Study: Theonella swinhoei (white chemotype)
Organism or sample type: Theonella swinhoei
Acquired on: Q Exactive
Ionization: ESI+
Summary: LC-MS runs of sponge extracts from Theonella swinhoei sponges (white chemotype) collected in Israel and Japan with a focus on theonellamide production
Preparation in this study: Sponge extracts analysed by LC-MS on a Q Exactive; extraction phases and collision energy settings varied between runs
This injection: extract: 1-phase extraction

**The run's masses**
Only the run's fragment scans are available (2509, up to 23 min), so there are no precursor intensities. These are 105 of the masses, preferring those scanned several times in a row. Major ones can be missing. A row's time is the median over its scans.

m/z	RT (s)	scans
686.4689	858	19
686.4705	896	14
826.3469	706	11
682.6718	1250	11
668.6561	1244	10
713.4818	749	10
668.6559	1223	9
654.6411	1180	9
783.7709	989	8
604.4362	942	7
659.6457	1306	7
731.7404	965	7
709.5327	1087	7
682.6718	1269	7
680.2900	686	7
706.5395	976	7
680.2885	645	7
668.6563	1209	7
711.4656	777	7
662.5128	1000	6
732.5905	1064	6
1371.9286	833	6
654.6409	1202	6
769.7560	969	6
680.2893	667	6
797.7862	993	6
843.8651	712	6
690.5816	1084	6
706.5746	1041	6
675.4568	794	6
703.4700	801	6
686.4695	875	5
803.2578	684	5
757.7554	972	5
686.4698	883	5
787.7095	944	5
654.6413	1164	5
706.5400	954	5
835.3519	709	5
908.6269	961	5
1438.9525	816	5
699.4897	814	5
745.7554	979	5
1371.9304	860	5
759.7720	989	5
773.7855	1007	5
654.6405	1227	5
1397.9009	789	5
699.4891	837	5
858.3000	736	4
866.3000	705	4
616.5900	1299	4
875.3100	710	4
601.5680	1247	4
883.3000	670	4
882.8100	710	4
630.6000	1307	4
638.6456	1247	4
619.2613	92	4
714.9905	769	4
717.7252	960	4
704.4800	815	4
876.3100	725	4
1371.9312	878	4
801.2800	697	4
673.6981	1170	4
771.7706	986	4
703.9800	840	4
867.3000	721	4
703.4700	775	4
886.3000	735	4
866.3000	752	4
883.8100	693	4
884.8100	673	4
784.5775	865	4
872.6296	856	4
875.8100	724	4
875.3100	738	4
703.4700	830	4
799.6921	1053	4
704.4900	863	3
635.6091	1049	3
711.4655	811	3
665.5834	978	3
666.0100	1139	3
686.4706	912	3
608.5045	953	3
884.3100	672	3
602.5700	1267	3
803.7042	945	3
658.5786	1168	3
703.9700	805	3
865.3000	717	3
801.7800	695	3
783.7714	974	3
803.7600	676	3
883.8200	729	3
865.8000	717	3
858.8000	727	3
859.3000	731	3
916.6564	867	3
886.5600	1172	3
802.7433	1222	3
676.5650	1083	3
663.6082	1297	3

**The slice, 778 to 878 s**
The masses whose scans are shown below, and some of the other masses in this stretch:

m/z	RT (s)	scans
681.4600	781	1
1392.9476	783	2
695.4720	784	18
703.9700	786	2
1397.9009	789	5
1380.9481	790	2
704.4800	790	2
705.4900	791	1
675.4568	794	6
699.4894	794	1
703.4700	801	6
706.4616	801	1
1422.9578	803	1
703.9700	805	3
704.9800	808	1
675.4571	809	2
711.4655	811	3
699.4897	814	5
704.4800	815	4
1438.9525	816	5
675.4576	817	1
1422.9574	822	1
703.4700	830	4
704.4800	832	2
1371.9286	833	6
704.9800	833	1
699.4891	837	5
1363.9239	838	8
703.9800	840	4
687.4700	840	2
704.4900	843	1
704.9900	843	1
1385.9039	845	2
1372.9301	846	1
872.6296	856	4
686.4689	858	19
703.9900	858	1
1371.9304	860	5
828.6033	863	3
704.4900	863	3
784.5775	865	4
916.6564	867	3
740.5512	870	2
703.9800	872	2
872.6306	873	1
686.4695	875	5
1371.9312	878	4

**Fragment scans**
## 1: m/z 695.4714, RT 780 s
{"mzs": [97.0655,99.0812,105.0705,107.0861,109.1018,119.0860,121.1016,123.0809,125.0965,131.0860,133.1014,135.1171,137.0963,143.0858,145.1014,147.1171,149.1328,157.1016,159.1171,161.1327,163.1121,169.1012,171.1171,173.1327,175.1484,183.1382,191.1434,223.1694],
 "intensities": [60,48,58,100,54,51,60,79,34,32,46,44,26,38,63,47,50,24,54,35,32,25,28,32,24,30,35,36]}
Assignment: Ranked ion formulas (unconfirmed): C39H67O10+ 0.62. If right, neutral C39H66O10, [M+H]+. Assuming C39H67O10+: fragments: 223.1694 C14H23O2+, 191.1434 C13H19O+, 183.1382 C11H19O2+, 175.1484 C13H19+, 173.1327 C13H17+, 171.1171 C13H15+, 169.1012 C13H13+, 163.1121 C11H15O+, 161.1327 C12H17+, 159.1171 C12H15+, 157.1016 C12H13+, 149.1328 C11H17+, 147.1171 C11H15+, 145.1014 C11H13+, 143.0858 C11H11+, 137.0963 C9H13O+, 133.1014 C10H13+, 131.0860 C10H11+, 125.0965 C8H13O+, 123.0809 C8H11O+, 119.0860 C9H11+, 109.1018 C8H13+, 107.0861 C8H11+, 105.0705 C8H9+, 99.0812 C6H11O+, 97.0655 C6H9O+.

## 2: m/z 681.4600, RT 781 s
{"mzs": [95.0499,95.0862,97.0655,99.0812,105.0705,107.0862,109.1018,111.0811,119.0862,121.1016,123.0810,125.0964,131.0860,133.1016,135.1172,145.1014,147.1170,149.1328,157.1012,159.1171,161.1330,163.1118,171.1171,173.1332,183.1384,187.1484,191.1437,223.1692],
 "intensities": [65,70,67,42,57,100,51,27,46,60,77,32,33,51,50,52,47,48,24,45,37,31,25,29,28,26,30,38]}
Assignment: Fragments with one fitting formula: 173.1332 C13H17+, 171.1171 C13H15+, 161.1330 C12H17+, 159.1171 C12H15+, 157.1012 C12H13+, 149.1328 C11H17+, 147.1170 C11H15+, 145.1014 C11H13+, 133.1016 C10H13+, 131.0860 C10H11+, 125.0964 C8H13O+, 123.0810 C8H11O+, 119.0862 C9H11+, 111.0811 C7H11O+, 109.1018 C8H13+, 107.0862 C8H11+, 105.0705 C8H9+, 99.0812 C6H11O+, 97.0655 C6H9O+, 95.0862 C7H11+, 95.0499 C6H7O+. Ranked ion formulas (unconfirmed): C37H66N2O7P+ 0.21.

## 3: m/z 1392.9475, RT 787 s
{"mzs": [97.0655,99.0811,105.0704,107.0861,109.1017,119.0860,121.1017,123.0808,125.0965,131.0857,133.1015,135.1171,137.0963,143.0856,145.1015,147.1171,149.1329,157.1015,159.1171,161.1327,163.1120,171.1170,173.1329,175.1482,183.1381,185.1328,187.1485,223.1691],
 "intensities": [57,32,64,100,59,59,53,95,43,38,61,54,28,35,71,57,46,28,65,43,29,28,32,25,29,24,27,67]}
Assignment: Likely formula C77H130O20 ([M+NH4]+, ion C77H134NO20+).
Fragment ions: 187.1485: C14H19+; 185.1328: C14H17+; 183.1381: C11H19O2+; 175.1482: C13H19+; 173.1329: C13H17+; 171.1170: C13H15+; 163.1120: C11H15O+; 161.1327: C12H17+; 159.1171: C12H15+; 157.1015: C12H13+; 149.1329: C11H17+; 147.1171: C11H15+; 145.1015: C11H13+; 143.0856: C11H11+; 137.0963: C9H13O+; 133.1015: C10H13+; 131.0857: C10H11+; 125.0965: C8H13O+; 123.0808: C8H11O+; 119.0860: C9H11+; 109.1017: C8H13+; 107.0861: C8H11+; 105.0704: C8H9+; 99.0811: C6H11O+; 97.0655: C6H9O+

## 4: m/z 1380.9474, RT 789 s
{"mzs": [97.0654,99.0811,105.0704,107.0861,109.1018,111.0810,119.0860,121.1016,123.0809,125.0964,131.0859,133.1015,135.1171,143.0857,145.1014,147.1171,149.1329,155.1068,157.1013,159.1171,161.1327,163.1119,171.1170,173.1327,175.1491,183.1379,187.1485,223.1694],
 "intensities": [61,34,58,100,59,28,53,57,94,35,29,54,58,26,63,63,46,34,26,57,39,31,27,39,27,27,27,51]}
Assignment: Likely formula C76H130O20 ([M+NH4]+, ion C76H134NO20+).
Fragment ions: 223.1694: C14H23O2+; 187.1485: C14H19+; 183.1379: C11H19O2+; 175.1491: C13H19+; 173.1327: C13H17+; 171.1170: C13H15+; 163.1119: C11H15O+; 161.1327: C12H17+; 159.1171: C12H15+; 157.1013: C12H13+; 155.1068: C9H15O2+; 149.1329: C11H17+; 147.1171: C11H15+; 145.1014: C11H13+; 143.0857: C11H11+; 133.1015: C10H13+; 131.0859: C10H11+; 125.0964: C8H13O+; 123.0809: C8H11O+; 119.0860: C9H11+; 111.0810: C7H11O+; 109.1018: C8H13+; 107.0861: C8H11+; 105.0704: C8H9+; 99.0811: C6H11O+; 97.0654: C6H9O+

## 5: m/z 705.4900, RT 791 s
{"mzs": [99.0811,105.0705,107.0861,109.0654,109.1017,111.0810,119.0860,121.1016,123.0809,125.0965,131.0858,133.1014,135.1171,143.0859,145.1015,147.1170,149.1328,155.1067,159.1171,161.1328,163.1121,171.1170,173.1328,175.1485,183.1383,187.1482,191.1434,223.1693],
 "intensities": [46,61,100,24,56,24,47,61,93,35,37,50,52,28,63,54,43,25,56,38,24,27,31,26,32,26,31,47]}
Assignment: Fragments with one fitting formula: 173.1328 C13H17+, 171.1170 C13H15+, 161.1328 C12H17+, 159.1171 C12H15+, 149.1328 C11H17+, 147.1170 C11H15+, 145.1015 C11H13+, 143.0859 C11H11+, 133.1014 C10H13+, 131.0858 C10H11+, 125.0965 C8H13O+, 123.0809 C8H11O+, 119.0860 C9H11+, 111.0810 C7H11O+, 109.1017 C8H13+, 109.0654 C7H9O+, 107.0861 C8H11+, 105.0705 C8H9+, 99.0811 C6H11O+. Ranked ion formulas (unconfirmed): C36H69N2O11+ 0.13.

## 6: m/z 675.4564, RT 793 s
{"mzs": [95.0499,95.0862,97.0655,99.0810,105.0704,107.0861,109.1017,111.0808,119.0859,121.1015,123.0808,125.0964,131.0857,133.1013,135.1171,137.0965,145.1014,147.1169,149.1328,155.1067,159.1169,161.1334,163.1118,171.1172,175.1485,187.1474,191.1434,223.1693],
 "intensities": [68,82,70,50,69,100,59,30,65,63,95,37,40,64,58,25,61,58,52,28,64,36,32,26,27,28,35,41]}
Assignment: Fragments with one fitting formula: 171.1172 C13H15+, 161.1334 C12H17+, 159.1169 C12H15+, 149.1328 C11H17+, 147.1169 C11H15+, 145.1014 C11H13+, 137.0965 C9H13O+, 133.1013 C10H13+, 131.0857 C10H11+, 125.0964 C8H13O+, 123.0808 C8H11O+, 119.0859 C9H11+, 111.0808 C7H11O+, 109.1017 C8H13+, 107.0861 C8H11+, 105.0704 C8H9+, 99.0810 C6H11O+, 97.0655 C6H9O+, 95.0862 C7H11+, 95.0499 C6H7O+. Ranked ion formulas (unconfirmed): C50H59O+ 0.13; C38H63N2O8+ 0.11.

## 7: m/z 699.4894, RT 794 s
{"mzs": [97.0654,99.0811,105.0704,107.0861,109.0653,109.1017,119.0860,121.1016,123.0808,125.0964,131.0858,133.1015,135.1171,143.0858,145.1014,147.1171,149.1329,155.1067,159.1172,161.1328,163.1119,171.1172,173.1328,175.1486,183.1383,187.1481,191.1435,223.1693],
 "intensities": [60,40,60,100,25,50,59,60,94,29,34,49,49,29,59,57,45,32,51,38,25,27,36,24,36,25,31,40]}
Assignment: Ranked ion formulas (unconfirmed): C35H71O13+ 0.74. If right, neutral C35H70O13, [M+H]+. Assuming C35H71O13+: fragment formulas: 223.1693 C14H23O2+, 191.1435 C13H19O+, 187.1481 C14H19+, 183.1383 C11H19O2+, 175.1486 C13H19+, 173.1328 C13H17+, 171.1172 C13H15+, 163.1119 C11H15O+, 161.1328 C12H17+, 159.1172 C12H15+, 155.1067 C9H15O2+, 149.1329 C11H17+, 147.1171 C11H15+, 145.1014 C11H13+, 143.0858 C11H11+, 133.1015 C10H13+, 131.0858 C10H11+, 125.0964 C8H13O+, 123.0808 C8H11O+, 119.0860 C9H11+, 109.1017 C8H13+, 109.0653 C7H9O+, 107.0861 C8H11+, 105.0704 C8H9+, 99.0811 C6H11O+, 97.0654 C6H9O+.

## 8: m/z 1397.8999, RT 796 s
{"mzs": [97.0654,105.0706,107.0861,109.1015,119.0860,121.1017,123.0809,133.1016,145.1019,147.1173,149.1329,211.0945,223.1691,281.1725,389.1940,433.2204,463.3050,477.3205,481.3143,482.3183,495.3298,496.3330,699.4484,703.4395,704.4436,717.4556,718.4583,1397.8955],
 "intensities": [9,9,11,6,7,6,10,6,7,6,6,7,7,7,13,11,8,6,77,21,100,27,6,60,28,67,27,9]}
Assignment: [M+Na]+ of C77H130O20; a weak lead is swinholide B, COC1CC(C)OC(CCC(C)C(O)C(C)C2OC(=O)C=CC(C)=CCC(O)CC3C=CCC(CC(OC)C(C)C(O)CC(O)C(C)C(C(C)C(O)C(C)CCC4CC(OC)CC(C)O4)OC(=O)C=CC(C)=CCC(O)CC4C=CCC(CC(OC)CC(O)CC(O)C2C)O4)O3)C1 or something close to it.

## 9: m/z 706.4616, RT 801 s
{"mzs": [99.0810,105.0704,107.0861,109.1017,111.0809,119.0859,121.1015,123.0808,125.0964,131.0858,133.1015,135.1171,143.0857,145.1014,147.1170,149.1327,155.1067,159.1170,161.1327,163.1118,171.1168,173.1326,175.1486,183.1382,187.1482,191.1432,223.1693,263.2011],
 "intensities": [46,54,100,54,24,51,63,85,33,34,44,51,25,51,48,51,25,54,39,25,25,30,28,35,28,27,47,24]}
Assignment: Fragments with one fitting formula: 173.1326 C13H17+, 171.1168 C13H15+, 161.1327 C12H17+, 159.1170 C12H15+, 149.1327 C11H17+, 147.1170 C11H15+, 145.1014 C11H13+, 143.0857 C11H11+, 133.1015 C10H13+, 131.0858 C10H11+, 125.0964 C8H13O+, 123.0808 C8H11O+, 119.0859 C9H11+, 111.0809 C7H11O+, 109.1017 C8H13+, 107.0861 C8H11+, 105.0704 C8H9+, 99.0810 C6H11O+. Ranked ion formulas (unconfirmed): C50H60NO2+ 0.20.

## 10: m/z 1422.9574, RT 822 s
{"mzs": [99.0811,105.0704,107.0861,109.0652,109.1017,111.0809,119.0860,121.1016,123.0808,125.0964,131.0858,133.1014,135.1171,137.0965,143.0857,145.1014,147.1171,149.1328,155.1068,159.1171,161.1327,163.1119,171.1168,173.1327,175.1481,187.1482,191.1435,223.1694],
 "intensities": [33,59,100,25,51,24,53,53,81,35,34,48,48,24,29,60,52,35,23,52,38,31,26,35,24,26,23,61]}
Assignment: Fragments with one fitting formula: 173.1327 C13H17+, 171.1168 C13H15+, 161.1327 C12H17+, 159.1171 C12H15+, 149.1328 C11H17+, 147.1171 C11H15+, 145.1014 C11H13+, 143.0857 C11H11+, 137.0965 C9H13O+, 133.1014 C10H13+, 131.0858 C10H11+, 125.0964 C8H13O+, 123.0808 C8H11O+, 119.0860 C9H11+, 111.0809 C7H11O+, 109.1017 C8H13+, 109.0652 C7H9O+, 107.0861 C8H11+, 105.0704 C8H9+, 99.0811 C6H11O+.

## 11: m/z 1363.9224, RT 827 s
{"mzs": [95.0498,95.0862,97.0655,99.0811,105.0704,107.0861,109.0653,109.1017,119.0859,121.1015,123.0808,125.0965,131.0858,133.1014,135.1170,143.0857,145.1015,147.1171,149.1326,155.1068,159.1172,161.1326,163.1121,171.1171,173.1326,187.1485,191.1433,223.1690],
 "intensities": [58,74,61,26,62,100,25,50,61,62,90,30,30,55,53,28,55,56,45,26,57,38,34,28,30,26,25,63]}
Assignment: Tentative composition C76H131O20+.
Fragment ions: 191.1433: C13H19O+; 187.1485: C14H19+; 173.1326: C13H17+; 171.1171: C13H15+; 163.1121: C11H15O+; 161.1326: C12H17+; 159.1172: C12H15+; 155.1068: C9H15O2+; 149.1326: C11H17+; 147.1171: C11H15+; 145.1015: C11H13+; 143.0857: C11H11+; 133.1014: C10H13+; 131.0858: C10H11+; 125.0965: C8H13O+; 123.0808: C8H11O+; 119.0859: C9H11+; 109.1017: C8H13+; 109.0653: C7H9O+; 107.0861: C8H11+; 105.0704: C8H9+; 99.0811: C6H11O+; 97.0655: C6H9O+; 95.0862: C7H11+; 95.0498: C6H7O+

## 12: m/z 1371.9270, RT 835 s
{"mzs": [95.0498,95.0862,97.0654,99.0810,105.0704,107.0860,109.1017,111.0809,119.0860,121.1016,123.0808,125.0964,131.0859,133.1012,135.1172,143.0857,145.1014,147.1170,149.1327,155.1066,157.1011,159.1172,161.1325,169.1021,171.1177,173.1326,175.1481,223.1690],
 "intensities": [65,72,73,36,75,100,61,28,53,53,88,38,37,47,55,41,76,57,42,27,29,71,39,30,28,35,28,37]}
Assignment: Tentative composition C78H131O19+. Another ion of the same compound would help confirm this.
Fragment ions: 175.1481: C13H19+; 173.1326: C13H17+; 171.1177: C13H15+; 169.1021: C13H13+; 161.1325: C12H17+; 159.1172: C12H15+; 157.1011: C12H13+; 155.1066: C9H15O2+; 149.1327: C11H17+; 147.1170: C11H15+; 145.1014: C11H13+; 143.0857: C11H11+; 133.1012: C10H13+; 131.0859: C10H11+; 125.0964: C8H13O+; 123.0808: C8H11O+; 119.0860: C9H11+; 111.0809: C7H11O+; 109.1017: C8H13+; 107.0860: C8H11+; 105.0704: C8H9+; 99.0810: C6H11O+; 97.0654: C6H9O+; 95.0862: C7H11+; 95.0498: C6H7O+

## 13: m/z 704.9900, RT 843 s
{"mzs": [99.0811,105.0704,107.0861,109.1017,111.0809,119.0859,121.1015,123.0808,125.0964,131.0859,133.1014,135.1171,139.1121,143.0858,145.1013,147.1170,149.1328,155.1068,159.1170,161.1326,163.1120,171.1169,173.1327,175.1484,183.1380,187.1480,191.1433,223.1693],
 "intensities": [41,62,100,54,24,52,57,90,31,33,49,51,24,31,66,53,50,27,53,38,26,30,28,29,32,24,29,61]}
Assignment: Fragments with one fitting formula: 173.1327 C13H17+, 171.1169 C13H15+, 161.1326 C12H17+, 159.1170 C12H15+, 149.1328 C11H17+, 147.1170 C11H15+, 145.1013 C11H13+, 143.0858 C11H11+, 139.1121 C9H15O+, 133.1014 C10H13+, 131.0859 C10H11+, 125.0964 C8H13O+, 123.0808 C8H11O+, 119.0859 C9H11+, 111.0809 C7H11O+, 109.1017 C8H13+, 107.0861 C8H11+, 105.0704 C8H9+, 99.0811 C6H11O+.

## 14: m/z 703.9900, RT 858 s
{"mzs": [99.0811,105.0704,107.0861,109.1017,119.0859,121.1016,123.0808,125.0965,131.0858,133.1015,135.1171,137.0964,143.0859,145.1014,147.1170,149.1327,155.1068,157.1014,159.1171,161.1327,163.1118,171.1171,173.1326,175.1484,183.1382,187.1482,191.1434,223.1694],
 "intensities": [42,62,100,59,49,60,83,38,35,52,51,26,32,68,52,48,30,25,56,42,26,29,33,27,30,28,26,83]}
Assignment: Fragments with one fitting formula: 173.1326 C13H17+, 171.1171 C13H15+, 161.1327 C12H17+, 159.1171 C12H15+, 157.1014 C12H13+, 149.1327 C11H17+, 147.1170 C11H15+, 145.1014 C11H13+, 143.0859 C11H11+, 137.0964 C9H13O+, 133.1015 C10H13+, 131.0858 C10H11+, 125.0965 C8H13O+, 123.0808 C8H11O+, 119.0859 C9H11+, 109.1017 C8H13+, 107.0861 C8H11+, 105.0704 C8H9+, 99.0811 C6H11O+.

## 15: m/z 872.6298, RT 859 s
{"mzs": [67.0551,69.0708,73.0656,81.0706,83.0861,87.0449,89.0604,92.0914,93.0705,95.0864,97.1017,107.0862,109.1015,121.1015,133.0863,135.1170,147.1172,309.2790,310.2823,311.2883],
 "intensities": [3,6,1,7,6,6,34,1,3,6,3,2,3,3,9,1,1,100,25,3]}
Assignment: Likely formula C44H86O15 ([M+NH4]+, ion C44H90NO15+).
Fragment ions: 309.2790: C20H37O2+; 133.0863: C6H13O3+; 95.0864: C7H11+; 89.0604: C4H9O2+; 87.0449: C4H7O2+; 83.0861: C6H11+; 81.0706: C6H9+; 69.0708: C5H9+
Ranked candidates for C44H86O15 [M+NH4]+: CCCCCCCCC=CCCCCCCCC(=O)OCCOCCOCCOCCOCCOCCOCCOCCOCCOCCOCCOCCOCCO (in silico), p=20%; not listed, p=80%

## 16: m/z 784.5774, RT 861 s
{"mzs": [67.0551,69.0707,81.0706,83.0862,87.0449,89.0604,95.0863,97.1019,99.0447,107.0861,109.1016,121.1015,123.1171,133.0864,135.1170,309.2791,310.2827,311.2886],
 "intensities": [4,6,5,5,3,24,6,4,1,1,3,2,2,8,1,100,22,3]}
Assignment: Likely formula C40H78O13 ([M+NH4]+, ion C40H82NO13+).
Fragment ions: 309.2791: C20H37O2+; 133.0864: C6H13O3+; 95.0863: C7H11+; 89.0604: C4H9O2+; 83.0862: C6H11+; 81.0706: C6H9+; 69.0707: C5H9+
Ranked candidates for C40H78O13 [M+NH4]+: CCCCCCCCC=CCCCCCCCC(=O)OCCOCCOCCOCCOCCOCCOCCOCCOCCOCCOCCO (in silico), p=20%; not listed, p=80%

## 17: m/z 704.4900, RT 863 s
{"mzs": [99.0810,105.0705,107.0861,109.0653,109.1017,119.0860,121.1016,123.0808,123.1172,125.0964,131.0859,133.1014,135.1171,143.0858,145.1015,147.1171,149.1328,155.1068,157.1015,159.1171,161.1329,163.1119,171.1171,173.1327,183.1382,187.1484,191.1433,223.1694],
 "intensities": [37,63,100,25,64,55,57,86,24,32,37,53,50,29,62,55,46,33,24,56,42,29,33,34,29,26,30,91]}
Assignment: Fragments with one fitting formula: 173.1327 C13H17+, 171.1171 C13H15+, 161.1329 C12H17+, 159.1171 C12H15+, 157.1015 C12H13+, 149.1328 C11H17+, 147.1171 C11H15+, 145.1015 C11H13+, 143.0858 C11H11+, 133.1014 C10H13+, 131.0859 C10H11+, 125.0964 C8H13O+, 123.1172 C9H15+, 123.0808 C8H11O+, 119.0860 C9H11+, 109.1017 C8H13+, 109.0653 C7H9O+, 107.0861 C8H11+, 105.0705 C8H9+, 99.0810 C6H11O+. Ranked ion formulas (unconfirmed): C44H66NO6+ 0.15.

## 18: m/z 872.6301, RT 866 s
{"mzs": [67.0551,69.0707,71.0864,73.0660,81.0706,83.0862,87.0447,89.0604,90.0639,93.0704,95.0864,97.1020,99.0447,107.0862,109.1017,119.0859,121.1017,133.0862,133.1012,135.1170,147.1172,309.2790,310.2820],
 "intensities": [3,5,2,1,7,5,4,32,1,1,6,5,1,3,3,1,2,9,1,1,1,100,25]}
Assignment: Likely formula C44H86O15 ([M+NH4]+, ion C44H90NO15+).
Fragment ions: 309.2790: C20H37O2+; 133.0862: C6H13O3+; 97.1020: C7H13+; 95.0864: C7H11+; 89.0604: C4H9O2+; 87.0447: C4H7O2+; 83.0862: C6H11+; 81.0706: C6H9+; 69.0707: C5H9+
Ranked candidates for C44H86O15 [M+NH4]+: CCCCCCCCC=CCCCCCCCC(=O)OCCOCCOCCOCCOCCOCCOCCOCCOCCOCCOCCOCCOCCO (in silico), p=20%; not listed, p=80%

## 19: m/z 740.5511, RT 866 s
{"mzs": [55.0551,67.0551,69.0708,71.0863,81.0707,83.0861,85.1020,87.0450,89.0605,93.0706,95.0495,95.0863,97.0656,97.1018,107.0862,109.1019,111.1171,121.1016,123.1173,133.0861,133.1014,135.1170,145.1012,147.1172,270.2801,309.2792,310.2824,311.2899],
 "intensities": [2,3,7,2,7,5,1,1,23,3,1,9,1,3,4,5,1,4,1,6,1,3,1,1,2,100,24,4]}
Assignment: Likely formula C38H74O12 ([M+NH4]+, ion C38H78NO12+). Likely class: Fatty Acyls.
Fragment ions: 309.2792: C20H37O2+; 133.0861: C6H13O3+; 109.1019: C8H13+; 95.0863: C7H11+; 89.0605: C4H9O2+; 83.0861: C6H11+; 81.0707: C6H9+; 69.0708: C5H9+
Ranked candidates for C38H74O12 [M+NH4]+: CCCCCCCCC=CCCCCCCCC(=O)OCCOCCOCCOCCOCCOCCOCCOCCOCCOCCO (in silico), p=22%; not listed, p=78%

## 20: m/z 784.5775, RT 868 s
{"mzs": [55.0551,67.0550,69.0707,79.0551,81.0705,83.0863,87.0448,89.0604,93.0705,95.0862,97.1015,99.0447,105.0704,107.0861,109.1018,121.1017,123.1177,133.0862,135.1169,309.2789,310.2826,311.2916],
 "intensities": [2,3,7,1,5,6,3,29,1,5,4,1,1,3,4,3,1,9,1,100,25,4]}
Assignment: Likely formula C40H78O13 ([M+NH4]+, ion C40H82NO13+).
Fragment ions: 309.2789: C20H37O2+; 133.0862: C6H13O3+; 97.1015: C7H13+; 95.0862: C7H11+; 89.0604: C4H9O2+; 83.0863: C6H11+; 81.0705: C6H9+; 69.0707: C5H9+
Ranked candidates for C40H78O13 [M+NH4]+: CCCCCCCCC=CCCCCCCCC(=O)OCCOCCOCCOCCOCCOCCOCCOCCOCCOCCOCCO (in silico), p=20%; not listed, p=80%

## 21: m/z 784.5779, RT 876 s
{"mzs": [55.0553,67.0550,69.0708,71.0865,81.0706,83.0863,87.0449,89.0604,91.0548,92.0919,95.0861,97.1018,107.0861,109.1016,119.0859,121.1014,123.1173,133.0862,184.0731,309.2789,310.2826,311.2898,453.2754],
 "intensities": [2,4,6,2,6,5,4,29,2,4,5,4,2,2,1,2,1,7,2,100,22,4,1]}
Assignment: Likely formula C40H78O13 ([M+NH4]+, ion C40H82NO13+).
Fragment ions: 309.2789: C20H37O2+; 133.0862: C6H13O3+; 97.1018: C7H13+; 95.0861: C7H11+; 89.0604: C4H9O2+; 83.0863: C6H11+; 81.0706: C6H9+; 69.0708: C5H9+
Ranked candidates for C40H78O13 [M+NH4]+: CCCCCCCCC=CCCCCCCCC(=O)OCCOCCOCCOCCOCCOCCOCCOCCOCCOCCOCCO (in silico), p=20%; not listed, p=80%

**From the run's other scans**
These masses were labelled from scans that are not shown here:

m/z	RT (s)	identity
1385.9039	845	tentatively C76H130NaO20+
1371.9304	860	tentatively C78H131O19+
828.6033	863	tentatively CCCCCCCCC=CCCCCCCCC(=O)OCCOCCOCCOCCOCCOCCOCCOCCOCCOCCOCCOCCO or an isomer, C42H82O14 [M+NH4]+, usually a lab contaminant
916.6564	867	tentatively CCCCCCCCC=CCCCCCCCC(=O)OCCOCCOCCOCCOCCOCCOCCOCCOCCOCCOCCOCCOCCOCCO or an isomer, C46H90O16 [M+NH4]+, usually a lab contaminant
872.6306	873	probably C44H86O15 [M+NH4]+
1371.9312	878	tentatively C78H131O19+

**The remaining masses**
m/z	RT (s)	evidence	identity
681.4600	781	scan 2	unknown
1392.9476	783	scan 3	probably C77H130O20 [M+NH4]+
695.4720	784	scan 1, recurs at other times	unknown (perhaps background, or a peak's tail)
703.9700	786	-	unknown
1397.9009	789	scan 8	tentatively swinholide B or an isomer, C77H130O20 [M+Na]+
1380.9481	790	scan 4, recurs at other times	probably C76H130O20 [M+NH4]+ (perhaps background, or a peak's tail)
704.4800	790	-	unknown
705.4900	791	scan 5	unknown
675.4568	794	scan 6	unknown
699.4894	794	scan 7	unknown
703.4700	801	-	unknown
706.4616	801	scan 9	unknown
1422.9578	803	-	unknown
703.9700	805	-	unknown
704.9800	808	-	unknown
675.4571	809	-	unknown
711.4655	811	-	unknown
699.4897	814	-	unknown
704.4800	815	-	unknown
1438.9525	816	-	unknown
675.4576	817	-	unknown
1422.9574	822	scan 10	unknown
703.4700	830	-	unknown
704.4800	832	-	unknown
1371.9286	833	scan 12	tentatively C78H131O19+
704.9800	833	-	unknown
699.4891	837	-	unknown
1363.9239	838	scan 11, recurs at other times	tentatively C76H131O20+ (perhaps background, or a peak's tail)
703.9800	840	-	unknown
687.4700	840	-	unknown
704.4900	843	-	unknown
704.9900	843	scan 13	unknown
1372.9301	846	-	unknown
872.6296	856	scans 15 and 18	probably C44H86O15 [M+NH4]+
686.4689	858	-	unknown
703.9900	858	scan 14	unknown
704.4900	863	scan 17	unknown
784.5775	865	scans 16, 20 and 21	probably C40H78O13 [M+NH4]+
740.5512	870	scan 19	probably C38H74O12 [M+NH4]+
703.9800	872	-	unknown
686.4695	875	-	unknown